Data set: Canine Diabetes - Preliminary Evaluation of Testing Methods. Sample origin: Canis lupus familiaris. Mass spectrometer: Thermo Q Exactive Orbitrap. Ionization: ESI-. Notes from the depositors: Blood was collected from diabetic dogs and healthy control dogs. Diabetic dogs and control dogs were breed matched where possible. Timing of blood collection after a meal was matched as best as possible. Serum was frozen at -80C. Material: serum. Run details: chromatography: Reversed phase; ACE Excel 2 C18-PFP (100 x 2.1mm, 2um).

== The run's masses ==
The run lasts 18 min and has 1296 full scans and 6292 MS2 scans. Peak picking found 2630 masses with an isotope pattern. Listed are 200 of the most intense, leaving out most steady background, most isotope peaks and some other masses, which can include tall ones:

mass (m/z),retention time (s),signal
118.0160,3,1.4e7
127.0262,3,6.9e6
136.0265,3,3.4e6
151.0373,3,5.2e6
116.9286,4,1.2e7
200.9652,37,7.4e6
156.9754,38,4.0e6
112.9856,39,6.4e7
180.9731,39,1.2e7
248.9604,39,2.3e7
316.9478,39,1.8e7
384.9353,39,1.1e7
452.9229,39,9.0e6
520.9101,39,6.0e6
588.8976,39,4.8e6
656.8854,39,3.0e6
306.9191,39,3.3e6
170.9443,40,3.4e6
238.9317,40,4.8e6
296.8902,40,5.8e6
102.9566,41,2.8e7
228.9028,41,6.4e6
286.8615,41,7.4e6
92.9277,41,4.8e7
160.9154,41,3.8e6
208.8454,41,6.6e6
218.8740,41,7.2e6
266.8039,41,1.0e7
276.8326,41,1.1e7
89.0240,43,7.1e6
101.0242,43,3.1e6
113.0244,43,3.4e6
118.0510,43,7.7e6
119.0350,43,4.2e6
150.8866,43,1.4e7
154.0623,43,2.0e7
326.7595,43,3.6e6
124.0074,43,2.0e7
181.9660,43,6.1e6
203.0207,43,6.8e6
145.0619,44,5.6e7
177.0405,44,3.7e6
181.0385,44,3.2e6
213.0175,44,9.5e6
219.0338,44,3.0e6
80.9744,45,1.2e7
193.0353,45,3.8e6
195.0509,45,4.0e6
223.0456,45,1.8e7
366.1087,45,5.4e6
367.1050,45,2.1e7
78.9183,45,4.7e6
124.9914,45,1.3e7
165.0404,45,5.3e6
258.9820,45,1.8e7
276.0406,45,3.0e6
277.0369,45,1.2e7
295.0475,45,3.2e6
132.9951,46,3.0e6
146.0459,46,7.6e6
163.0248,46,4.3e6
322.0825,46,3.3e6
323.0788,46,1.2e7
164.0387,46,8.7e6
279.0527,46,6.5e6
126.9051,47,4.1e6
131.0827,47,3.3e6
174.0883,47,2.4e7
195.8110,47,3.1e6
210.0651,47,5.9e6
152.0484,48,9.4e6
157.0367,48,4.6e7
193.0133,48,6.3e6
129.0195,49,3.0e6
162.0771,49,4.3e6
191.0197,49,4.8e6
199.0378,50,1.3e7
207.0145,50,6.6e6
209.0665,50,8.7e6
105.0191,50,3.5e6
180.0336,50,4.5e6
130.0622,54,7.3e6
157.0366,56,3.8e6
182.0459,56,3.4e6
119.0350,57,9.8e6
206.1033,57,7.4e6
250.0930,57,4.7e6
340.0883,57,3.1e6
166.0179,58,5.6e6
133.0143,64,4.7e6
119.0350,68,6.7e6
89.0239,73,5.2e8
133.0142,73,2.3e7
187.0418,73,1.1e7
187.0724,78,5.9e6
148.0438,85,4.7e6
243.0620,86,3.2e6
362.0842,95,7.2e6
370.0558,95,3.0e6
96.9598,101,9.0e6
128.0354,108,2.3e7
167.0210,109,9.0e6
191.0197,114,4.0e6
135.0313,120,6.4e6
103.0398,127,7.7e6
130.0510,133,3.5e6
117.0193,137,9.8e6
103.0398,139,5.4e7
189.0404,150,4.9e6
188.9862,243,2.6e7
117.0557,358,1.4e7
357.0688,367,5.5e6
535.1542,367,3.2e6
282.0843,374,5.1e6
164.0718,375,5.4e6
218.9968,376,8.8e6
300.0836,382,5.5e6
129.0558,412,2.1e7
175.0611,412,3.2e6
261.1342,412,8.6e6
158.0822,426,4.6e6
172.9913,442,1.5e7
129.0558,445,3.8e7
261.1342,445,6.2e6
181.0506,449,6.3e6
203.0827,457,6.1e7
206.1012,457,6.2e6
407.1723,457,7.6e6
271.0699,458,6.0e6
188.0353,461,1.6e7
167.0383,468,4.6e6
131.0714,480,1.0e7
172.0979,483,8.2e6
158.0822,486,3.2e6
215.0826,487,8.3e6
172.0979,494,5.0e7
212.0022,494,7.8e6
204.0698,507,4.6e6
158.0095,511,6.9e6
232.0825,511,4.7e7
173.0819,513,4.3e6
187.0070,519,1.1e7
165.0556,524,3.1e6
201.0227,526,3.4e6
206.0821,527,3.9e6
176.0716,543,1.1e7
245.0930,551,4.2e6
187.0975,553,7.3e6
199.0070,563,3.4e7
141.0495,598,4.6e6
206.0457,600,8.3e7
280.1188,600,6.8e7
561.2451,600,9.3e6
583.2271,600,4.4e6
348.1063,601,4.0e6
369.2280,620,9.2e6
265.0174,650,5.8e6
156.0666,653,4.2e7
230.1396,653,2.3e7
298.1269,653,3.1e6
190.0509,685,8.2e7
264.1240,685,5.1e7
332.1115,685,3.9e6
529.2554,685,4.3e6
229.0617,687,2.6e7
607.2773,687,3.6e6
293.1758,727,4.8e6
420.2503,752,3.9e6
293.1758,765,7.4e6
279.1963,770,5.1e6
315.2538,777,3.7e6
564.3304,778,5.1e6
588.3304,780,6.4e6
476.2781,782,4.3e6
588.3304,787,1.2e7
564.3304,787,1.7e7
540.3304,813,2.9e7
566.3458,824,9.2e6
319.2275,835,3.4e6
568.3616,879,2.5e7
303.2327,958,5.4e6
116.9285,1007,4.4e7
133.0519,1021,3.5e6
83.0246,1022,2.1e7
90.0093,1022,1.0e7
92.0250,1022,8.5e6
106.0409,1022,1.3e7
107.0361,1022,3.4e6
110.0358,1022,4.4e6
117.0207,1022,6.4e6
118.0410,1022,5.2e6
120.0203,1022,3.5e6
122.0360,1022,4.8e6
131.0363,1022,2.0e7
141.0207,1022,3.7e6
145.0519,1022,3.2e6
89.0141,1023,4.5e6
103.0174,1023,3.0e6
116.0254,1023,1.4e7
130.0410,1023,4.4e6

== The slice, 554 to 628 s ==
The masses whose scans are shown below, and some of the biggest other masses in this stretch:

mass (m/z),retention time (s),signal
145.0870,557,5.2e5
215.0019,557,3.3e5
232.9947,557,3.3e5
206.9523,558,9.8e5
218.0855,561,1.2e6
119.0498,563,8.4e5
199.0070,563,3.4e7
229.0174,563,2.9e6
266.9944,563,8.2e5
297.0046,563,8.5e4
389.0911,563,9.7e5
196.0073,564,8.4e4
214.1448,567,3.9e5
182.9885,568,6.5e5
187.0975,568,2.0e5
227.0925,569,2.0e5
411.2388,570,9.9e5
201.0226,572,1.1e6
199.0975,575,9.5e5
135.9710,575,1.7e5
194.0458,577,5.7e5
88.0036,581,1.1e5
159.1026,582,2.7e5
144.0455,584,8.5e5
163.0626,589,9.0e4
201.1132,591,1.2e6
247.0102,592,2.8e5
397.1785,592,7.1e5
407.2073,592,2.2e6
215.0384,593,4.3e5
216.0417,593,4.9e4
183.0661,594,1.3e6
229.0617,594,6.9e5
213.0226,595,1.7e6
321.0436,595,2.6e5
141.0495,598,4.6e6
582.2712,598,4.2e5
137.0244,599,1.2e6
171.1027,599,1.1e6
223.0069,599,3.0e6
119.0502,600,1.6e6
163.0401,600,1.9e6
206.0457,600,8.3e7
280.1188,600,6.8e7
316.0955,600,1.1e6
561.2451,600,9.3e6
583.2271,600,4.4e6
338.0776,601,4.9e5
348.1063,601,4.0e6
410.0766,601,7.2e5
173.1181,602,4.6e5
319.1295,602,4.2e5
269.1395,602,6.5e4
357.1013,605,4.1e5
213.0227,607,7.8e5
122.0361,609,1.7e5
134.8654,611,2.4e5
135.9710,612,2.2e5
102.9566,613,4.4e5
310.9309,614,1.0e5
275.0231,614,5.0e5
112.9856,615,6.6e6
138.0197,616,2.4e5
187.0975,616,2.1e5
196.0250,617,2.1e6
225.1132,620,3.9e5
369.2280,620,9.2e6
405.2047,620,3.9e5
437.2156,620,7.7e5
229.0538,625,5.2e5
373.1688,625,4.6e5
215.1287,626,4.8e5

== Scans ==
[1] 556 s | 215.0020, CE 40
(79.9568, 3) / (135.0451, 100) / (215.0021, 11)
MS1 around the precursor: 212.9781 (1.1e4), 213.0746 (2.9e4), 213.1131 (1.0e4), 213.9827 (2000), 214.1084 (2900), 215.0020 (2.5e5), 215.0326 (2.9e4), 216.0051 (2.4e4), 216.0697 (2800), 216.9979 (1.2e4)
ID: C8H7O5S-; most likely C8H8O5S as [M-H]-. No structure assigned. Confidence 1.00. Likely class: Organic sulfuric acids and derivatives.
Structure candidates for C8H8O5S [M-H]-, most likely first: (5-ethenyl-2-hydroxyphenyl)oxidanesulfonic acid, C=Cc1ccc(O)c(OS(=O)(=O)O)c1 21%; (4-ethenyl-2-hydroxyphenyl) hydrogen sulfate, C=Cc1ccc(OS(=O)(=O)O)c(O)c1 (in silico) 4%; something else 75%
Fragment ions: 135.0451: C8H7O2- (SO3 lost); 215.0021: C8H7O5S- (precursor)

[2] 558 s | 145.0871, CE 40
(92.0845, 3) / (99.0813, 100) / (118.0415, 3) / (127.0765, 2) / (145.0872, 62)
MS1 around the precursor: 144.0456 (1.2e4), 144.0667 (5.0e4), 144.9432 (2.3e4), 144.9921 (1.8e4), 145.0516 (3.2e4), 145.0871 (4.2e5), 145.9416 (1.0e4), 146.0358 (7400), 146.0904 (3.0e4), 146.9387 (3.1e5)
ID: The ion is C7H13O3-. Confidence 1.00.
Fragment ions: 99.0813: C6H11O- (CH2O2 lost); 145.0872: C7H13O3- (precursor)

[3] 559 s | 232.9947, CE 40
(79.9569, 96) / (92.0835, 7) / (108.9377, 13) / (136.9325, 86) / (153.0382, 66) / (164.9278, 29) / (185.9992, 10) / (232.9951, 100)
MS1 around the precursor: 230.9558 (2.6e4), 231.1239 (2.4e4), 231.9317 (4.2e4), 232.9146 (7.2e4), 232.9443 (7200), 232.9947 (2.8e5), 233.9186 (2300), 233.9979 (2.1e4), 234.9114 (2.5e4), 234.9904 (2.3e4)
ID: C8H9O4S2-; most likely C8H10O4S2 as [M-H]-. No structure assigned. Confidence 0.99. Likely class: Organic sulfuric acids and derivatives.
Structure candidates for C8H10O4S2 [M-H]-, most likely first: O=S(=O)(O)Oc1ccc(CCS)cc1 (in silico) 5%; CSCc1ccc(OS(=O)(=O)O)cc1 (in silico) 3%; CSCc1ccccc1OS(=O)(=O)O (in silico) 3%; something else 89%
Fragment ions: 153.0382: C8H9OS- (SO3 lost); 185.9992: C7H6O4S-•; 232.9951: C8H9O4S2- (precursor)

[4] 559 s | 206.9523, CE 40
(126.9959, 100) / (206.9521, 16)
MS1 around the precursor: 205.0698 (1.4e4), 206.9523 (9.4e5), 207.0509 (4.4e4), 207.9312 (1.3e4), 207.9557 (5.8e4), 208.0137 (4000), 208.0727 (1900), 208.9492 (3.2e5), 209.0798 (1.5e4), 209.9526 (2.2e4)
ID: C6H4ClO4S-; most likely C6H5ClO4S as [M-H]-. No structure assigned. Confidence 0.92.
Fragment ions: 126.9959: C6H4ClO- (SO3 lost); 206.9521: C6H4ClO4S- (precursor)

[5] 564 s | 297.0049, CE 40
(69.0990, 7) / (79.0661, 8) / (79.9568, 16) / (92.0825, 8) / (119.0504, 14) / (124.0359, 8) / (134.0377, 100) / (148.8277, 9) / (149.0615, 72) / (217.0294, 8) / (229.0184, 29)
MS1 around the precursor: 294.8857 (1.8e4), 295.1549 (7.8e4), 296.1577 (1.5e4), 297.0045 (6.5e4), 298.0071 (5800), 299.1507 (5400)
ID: C10H10NaO7S-; most likely C9H10O5S as [M-H+HCOONa]-. No structure assigned. Confidence 0.87. Likely class: Organic sulfuric acids and derivatives. Another ion of the same compound would help confirm this.
Fragment ions: 119.0504: C8H7O-; 134.0377: C8H6O2-•; 149.0615: C9H9O2-; 229.0184: C9H9O5S- (CHNaO2 lost)

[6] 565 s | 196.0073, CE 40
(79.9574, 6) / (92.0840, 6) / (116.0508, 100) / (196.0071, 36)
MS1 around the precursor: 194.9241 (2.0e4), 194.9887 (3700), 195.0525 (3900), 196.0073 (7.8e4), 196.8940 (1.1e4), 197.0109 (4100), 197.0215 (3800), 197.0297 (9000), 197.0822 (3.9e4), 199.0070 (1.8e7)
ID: C8H6NO3S-; most likely C8H7NO3S as [M-H]-. No structure assigned. Confidence 0.89.
Structure candidates for C8H7NO3S [M-H]-, most likely first: indole-1-sulfonic acid, O=S(=O)(O)n1ccc2ccccc21 14%; 1H-indole-7-sulfonic acid, O=S(=O)(O)c1cccc2cc[nH]c12 7%; 1H-indole-3-sulfonic acid, O=S(=O)(O)c1c[nH]c2ccccc12 5%; something else 74%
Fragment ions: 116.0508: C8H6N- (SO3 lost); 196.0071: C8H6NO3S- (precursor)

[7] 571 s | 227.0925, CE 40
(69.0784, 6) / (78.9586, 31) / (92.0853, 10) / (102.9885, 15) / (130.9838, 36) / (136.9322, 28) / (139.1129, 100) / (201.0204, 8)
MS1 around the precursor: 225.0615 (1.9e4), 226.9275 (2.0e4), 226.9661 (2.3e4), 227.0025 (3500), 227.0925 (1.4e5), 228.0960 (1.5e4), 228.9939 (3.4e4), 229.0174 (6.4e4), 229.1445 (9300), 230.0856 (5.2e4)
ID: C11H15O5-; most likely C11H16O5 as [M-H]-. No structure assigned. Some main peaks are unassigned, so the spectrum may be mixed.

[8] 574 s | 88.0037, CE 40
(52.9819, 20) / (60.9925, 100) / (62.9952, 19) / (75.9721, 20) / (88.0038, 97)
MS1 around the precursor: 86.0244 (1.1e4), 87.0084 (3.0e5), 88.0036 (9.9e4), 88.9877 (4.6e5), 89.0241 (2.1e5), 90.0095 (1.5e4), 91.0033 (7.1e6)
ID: Best ion formula, uncertain: C2H2NO3-. Confidence 0.51.
Fragment ions: 60.9925: CHO3- (HCN lost); 88.0038: C2H2NO3- (precursor)

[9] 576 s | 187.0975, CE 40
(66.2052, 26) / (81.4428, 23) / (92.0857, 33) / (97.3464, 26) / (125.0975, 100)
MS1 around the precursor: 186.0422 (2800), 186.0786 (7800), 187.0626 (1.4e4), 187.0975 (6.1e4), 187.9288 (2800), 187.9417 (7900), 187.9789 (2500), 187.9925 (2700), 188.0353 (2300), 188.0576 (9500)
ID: The ion is C9H15O4-. A better scan would help confirm this. Some main peaks are unassigned, so the spectrum may be mixed.

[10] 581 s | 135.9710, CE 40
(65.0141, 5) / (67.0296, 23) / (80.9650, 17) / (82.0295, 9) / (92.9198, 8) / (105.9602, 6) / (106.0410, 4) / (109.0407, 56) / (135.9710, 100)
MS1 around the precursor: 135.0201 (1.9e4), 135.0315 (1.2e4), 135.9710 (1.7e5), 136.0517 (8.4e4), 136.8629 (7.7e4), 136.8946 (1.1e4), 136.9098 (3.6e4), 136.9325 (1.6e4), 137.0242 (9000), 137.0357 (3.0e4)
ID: C2H2NO4S-; most likely C2H3NO4S as [M-H]-. No structure assigned.

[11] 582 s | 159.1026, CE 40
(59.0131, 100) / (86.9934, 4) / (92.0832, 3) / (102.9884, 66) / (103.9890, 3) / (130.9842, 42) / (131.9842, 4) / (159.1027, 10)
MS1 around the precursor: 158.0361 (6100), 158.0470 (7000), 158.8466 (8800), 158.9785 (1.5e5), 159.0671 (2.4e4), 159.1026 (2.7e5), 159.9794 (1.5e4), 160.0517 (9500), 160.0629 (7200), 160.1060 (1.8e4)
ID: The ion is C8H15O3-. Some main peaks are unassigned, so the spectrum may be mixed.

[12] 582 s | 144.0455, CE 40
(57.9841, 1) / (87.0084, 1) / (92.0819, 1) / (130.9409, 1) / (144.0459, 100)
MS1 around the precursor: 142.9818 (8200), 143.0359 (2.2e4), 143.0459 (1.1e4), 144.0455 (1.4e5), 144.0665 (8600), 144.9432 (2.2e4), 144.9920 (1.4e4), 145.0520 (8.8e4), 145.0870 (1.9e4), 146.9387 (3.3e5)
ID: Best ion formula, uncertain: C9H6NO-.

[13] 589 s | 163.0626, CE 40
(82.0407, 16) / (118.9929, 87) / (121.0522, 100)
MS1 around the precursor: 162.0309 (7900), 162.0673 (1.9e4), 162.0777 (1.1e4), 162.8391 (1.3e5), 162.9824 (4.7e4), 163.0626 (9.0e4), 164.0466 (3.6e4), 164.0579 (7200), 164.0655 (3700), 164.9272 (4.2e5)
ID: Best ion formula, uncertain: C7H7N4O-. Confidence 0.60. The spectrum may be mixed.
Fragment ions: 82.0407: C3H4N3- (C4H3NO lost); 121.0522: C5H5N4- (C2H2O lost)

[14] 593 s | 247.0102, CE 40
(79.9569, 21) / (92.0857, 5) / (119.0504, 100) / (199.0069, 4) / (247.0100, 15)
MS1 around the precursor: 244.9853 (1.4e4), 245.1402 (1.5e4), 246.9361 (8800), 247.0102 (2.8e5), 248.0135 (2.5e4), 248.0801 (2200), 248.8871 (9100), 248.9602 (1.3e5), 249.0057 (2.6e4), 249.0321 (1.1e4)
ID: Best ion formula, uncertain: C9H11O4S2-. Confidence 0.59.
Fragment ions: 119.0504: C8H7O-; 199.0069: C8H7O4S- (CH4S lost); 247.0100: C9H11O4S2- (precursor)

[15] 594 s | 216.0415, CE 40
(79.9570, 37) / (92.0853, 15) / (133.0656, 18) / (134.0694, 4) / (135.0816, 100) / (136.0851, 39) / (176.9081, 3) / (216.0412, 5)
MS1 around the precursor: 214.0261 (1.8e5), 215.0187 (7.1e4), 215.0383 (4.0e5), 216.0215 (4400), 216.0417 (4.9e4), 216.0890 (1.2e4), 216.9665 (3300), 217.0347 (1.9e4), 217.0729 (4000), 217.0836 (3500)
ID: C9H11O4S-; most likely C9H12O4S as [M-H]-. No structure assigned. What was isolated is the M+1 isotope of that ion. Confidence 0.75.

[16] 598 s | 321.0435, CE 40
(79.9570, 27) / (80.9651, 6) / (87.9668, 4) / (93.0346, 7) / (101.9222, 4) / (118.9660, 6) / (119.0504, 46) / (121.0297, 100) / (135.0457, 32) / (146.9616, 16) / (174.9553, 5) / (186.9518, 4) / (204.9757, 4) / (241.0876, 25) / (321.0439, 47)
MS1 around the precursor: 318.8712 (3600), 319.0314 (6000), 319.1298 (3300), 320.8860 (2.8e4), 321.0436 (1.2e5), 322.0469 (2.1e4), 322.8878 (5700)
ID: [M-H]- of C15H14O6S; a weak lead is O=S(=O)(O)Oc1ccc(C2COc3cc(O)ccc3C2)cc1 or something close to it. Confidence 0.52.
Structure candidates for C15H14O6S [M-H]-, most likely first: O=S(=O)(O)Oc1ccc(C2COc3cc(O)ccc3C2)cc1 29%; O=S(=O)(O)Oc1ccc(C2CCc3ccc(O)cc3O2)cc1 (in silico) 3%; something else 68%
Fragment ions: 80.9651: HO3S-; 93.0346: C6H5O-; 119.0504: C8H7O-; 121.0297: C7H5O2-; 135.0457: C8H7O2-; 241.0876: C15H13O3- (SO3 lost); 321.0439: C15H13O6S- (precursor)

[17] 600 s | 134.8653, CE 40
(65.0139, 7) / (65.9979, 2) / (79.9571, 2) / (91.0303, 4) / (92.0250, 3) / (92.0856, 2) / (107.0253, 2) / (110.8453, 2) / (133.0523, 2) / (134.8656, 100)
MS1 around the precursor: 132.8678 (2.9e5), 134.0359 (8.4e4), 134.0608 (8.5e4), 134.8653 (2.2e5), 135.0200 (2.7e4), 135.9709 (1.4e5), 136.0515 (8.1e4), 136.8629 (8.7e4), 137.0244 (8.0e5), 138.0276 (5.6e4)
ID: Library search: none. No confident formula.

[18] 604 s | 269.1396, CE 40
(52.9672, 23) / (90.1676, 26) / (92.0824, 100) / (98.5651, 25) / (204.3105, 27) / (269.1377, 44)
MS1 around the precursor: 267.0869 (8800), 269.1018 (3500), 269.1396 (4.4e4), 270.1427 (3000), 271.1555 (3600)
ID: The ion is C14H21O5-. A better scan would help confirm this. Some main peaks are unassigned, so the spectrum may be mixed.

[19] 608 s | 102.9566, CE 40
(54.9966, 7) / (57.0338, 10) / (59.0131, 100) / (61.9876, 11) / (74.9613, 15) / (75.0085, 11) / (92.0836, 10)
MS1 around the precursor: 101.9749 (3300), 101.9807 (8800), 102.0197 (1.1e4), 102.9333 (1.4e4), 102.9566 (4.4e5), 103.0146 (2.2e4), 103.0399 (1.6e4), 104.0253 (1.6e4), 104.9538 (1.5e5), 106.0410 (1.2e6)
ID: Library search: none. No confident formula. Precursor loses CO to 74.9613.

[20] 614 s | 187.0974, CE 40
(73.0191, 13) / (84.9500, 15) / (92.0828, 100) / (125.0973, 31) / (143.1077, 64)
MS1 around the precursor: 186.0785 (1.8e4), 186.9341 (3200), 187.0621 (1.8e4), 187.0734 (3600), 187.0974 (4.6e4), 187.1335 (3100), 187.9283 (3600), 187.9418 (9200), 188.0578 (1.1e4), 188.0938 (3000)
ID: C9H15O4-; most likely C9H16O4 as [M-H]-. No structure assigned. Some main peaks are unassigned, so the spectrum may be mixed.

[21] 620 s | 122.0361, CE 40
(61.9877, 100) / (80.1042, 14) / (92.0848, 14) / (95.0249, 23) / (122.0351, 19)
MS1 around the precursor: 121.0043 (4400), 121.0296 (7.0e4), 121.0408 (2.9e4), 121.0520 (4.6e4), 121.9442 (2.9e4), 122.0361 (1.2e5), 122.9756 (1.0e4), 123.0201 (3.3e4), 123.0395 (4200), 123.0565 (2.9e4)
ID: Best ion formula, uncertain: C5H4N3O-. Possibly formed in the source. Some main peaks are unassigned, so the spectrum may be mixed.

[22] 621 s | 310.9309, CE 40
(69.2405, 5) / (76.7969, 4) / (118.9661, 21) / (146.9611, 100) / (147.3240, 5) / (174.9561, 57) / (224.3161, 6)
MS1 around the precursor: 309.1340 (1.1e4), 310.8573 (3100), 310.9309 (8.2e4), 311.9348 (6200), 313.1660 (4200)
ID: Likely inorganic or metal-containing ion. Confidence 0.80.

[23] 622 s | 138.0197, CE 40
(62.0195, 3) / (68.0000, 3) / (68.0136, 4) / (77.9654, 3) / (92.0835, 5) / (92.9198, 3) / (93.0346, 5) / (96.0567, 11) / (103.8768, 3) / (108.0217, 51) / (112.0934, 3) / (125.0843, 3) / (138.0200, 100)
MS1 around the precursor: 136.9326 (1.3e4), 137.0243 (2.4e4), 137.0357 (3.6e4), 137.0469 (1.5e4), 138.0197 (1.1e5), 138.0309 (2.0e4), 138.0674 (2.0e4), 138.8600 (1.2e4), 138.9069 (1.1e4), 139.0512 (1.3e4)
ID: [M-H]- of C6H5NO3; best candidate, uncertain: 4-Nitrophenol, O=[N+]([O-])c1ccc(O)cc1.

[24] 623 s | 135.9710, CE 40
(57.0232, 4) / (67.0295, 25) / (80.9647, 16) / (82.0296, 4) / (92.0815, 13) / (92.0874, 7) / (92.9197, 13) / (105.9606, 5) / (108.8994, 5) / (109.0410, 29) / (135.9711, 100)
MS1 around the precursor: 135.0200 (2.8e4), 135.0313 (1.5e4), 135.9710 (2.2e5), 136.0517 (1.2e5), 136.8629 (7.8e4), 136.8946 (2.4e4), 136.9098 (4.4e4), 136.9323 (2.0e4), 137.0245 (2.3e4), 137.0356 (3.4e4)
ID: C2H2NO4S-; most likely C2H3NO4S as [M-H]-. No structure assigned.

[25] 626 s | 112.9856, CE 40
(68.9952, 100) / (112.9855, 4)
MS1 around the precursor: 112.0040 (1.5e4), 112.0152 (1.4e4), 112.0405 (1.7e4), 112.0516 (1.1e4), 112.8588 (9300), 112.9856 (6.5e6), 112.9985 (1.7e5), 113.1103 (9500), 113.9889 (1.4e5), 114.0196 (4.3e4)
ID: Likely Trifluoroacetic acid, O=C(O)C(F)(F)F (C2HF3O2, [M-H]-). Confidence 0.81. Likely class: Carboxylic acids and derivatives.
Structure candidates for C2HF3O2 [M-H]-, most likely first: Trifluoroacetic acid, O=C(O)C(F)(F)F 81%; something else 19%
Fragment ions: 68.9952: CF3- (CO2 lost); 112.9855: C2F3O2- (precursor)

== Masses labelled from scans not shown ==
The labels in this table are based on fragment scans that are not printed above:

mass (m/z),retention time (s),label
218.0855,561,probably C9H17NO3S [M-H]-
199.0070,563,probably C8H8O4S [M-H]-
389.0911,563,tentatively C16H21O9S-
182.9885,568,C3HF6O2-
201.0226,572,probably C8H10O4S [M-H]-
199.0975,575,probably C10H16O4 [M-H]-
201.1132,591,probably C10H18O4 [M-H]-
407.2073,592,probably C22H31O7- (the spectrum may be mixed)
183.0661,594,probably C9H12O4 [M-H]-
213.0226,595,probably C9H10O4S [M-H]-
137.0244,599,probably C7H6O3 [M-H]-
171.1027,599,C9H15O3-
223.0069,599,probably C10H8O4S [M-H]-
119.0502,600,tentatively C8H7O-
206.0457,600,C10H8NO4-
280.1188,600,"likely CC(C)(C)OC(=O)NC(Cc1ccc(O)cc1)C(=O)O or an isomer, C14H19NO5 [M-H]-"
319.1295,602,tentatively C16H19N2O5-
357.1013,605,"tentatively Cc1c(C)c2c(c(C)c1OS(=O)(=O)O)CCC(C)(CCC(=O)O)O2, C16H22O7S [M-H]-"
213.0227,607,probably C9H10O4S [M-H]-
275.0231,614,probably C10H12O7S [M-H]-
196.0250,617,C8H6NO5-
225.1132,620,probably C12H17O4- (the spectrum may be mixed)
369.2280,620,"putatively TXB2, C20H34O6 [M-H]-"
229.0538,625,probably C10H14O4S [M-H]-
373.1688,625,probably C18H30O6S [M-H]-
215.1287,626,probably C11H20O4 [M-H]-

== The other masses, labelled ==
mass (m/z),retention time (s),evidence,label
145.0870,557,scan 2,C7H13O3-
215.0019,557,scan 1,probably C8H8O5S [M-H]-
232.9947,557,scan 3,probably C8H10O4S2 [M-H]-
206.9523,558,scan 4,probably C6H5ClO4S [M-H]-
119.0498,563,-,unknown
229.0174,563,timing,probably [M-H]- of the molecule that gives 297.0046 (C9H10O5S)
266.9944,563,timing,probably [M-H+HCOONa]- of the molecule that gives 199.0070 (C8H8O4S)
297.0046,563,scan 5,probably C9H10O5S [M-H+HCOONa]-
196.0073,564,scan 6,probably C8H7NO3S [M-H]-
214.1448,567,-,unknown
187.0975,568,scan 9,probably C9H15O4- (the spectrum may be mixed)
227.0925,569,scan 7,probably C11H16O5 [M-H]- (the spectrum may be mixed)
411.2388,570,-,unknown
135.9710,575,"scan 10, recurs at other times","probably C2H3NO4S [M-H]- (perhaps background, or a peak's tail)"
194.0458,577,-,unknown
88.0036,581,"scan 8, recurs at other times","tentatively C2H2NO3- (perhaps background, or a peak's tail)"
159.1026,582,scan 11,probably C8H15O3- (the spectrum may be mixed)
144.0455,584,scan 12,tentatively C9H6NO-
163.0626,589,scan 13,tentatively C7H7N4O- (the spectrum may be mixed)
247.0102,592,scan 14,tentatively C9H11O4S2-
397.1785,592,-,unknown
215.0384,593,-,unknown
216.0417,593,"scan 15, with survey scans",probably an isotope peak of 215.0384
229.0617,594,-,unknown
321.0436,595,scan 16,"tentatively O=S(=O)(O)Oc1ccc(C2COc3cc(O)ccc3C2)cc1 or an isomer, C15H14O6S [M-H]-"
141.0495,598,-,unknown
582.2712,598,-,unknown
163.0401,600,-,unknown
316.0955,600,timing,probably [M+Cl]- of the molecule that gives 280.1188 (likely CC(C)(C)OC(=O)NC(Cc1ccc(O)cc1)C(=O)O or an isomer)
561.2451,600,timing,probably [2M-H]- of the molecule that gives 280.1188 (likely CC(C)(C)OC(=O)NC(Cc1ccc(O)cc1)C(=O)O or an isomer)
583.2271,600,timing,probably [2M+Na-2H]- of the molecule that gives 280.1188 (likely CC(C)(C)OC(=O)NC(Cc1ccc(O)cc1)C(=O)O or an isomer)
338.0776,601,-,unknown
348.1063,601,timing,probably [M-H+HCOONa]- of the molecule that gives 280.1188 (likely CC(C)(C)OC(=O)NC(Cc1ccc(O)cc1)C(=O)O or an isomer)
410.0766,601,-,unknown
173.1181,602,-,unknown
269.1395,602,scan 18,probably C14H21O5- (the spectrum may be mixed)
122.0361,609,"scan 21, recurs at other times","tentatively C5H4N3O- (the spectrum may be mixed) (perhaps background, or a peak's tail)"
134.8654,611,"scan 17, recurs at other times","unknown (perhaps background, or a peak's tail)"
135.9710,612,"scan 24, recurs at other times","probably C2H3NO4S [M-H]- (perhaps background, or a peak's tail)"
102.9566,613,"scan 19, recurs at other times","unknown (perhaps background, or a peak's tail)"
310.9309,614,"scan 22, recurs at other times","probably an inorganic or metal-containing ion (perhaps background, or a peak's tail)"
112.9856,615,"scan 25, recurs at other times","likely Trifluoroacetic acid, C2HF3O2 [M-H]-, usually a lab contaminant (perhaps background, or a peak's tail)"
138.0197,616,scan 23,"tentatively 4-Nitrophenol, C6H5NO3 [M-H]-, usually a lab contaminant"
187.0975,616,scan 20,probably C9H16O4 [M-H]- (the spectrum may be mixed)
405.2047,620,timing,probably [M+Cl]- of the molecule that gives 369.2280 (putatively TXB2)
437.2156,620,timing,probably [M-H+HCOONa]- of the molecule that gives 369.2280 (putatively TXB2)

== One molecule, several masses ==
- At 563 s, 2 masses probably come from one molecule, C9H10O5S: 297.0046 [M-H+HCOONa]- and 229.0174 [M-H]-.
- At 563 s, 2 masses probably come from one molecule, C8H8O4S: 199.0070 [M-H]- and 266.9944 [M-H+HCOONa]-.
- At 600 s, 5 masses probably come from one molecule, likely CC(C)(C)OC(=O)NC(Cc1ccc(O)cc1)C(=O)O or an isomer (C14H19NO5): 280.1188 [M-H]-, 316.0955 [M+Cl]-, 348.1063 [M-H+HCOONa]-, 561.2451 [2M-H]- and 583.2271 [2M+Na-2H]-.
- At 620 s, 3 masses probably come from one molecule, putatively TXB2 (C20H34O6): 369.2280 [M-H]-, 405.2047 [M+Cl]- and 437.2156 [M-H+HCOONa]-.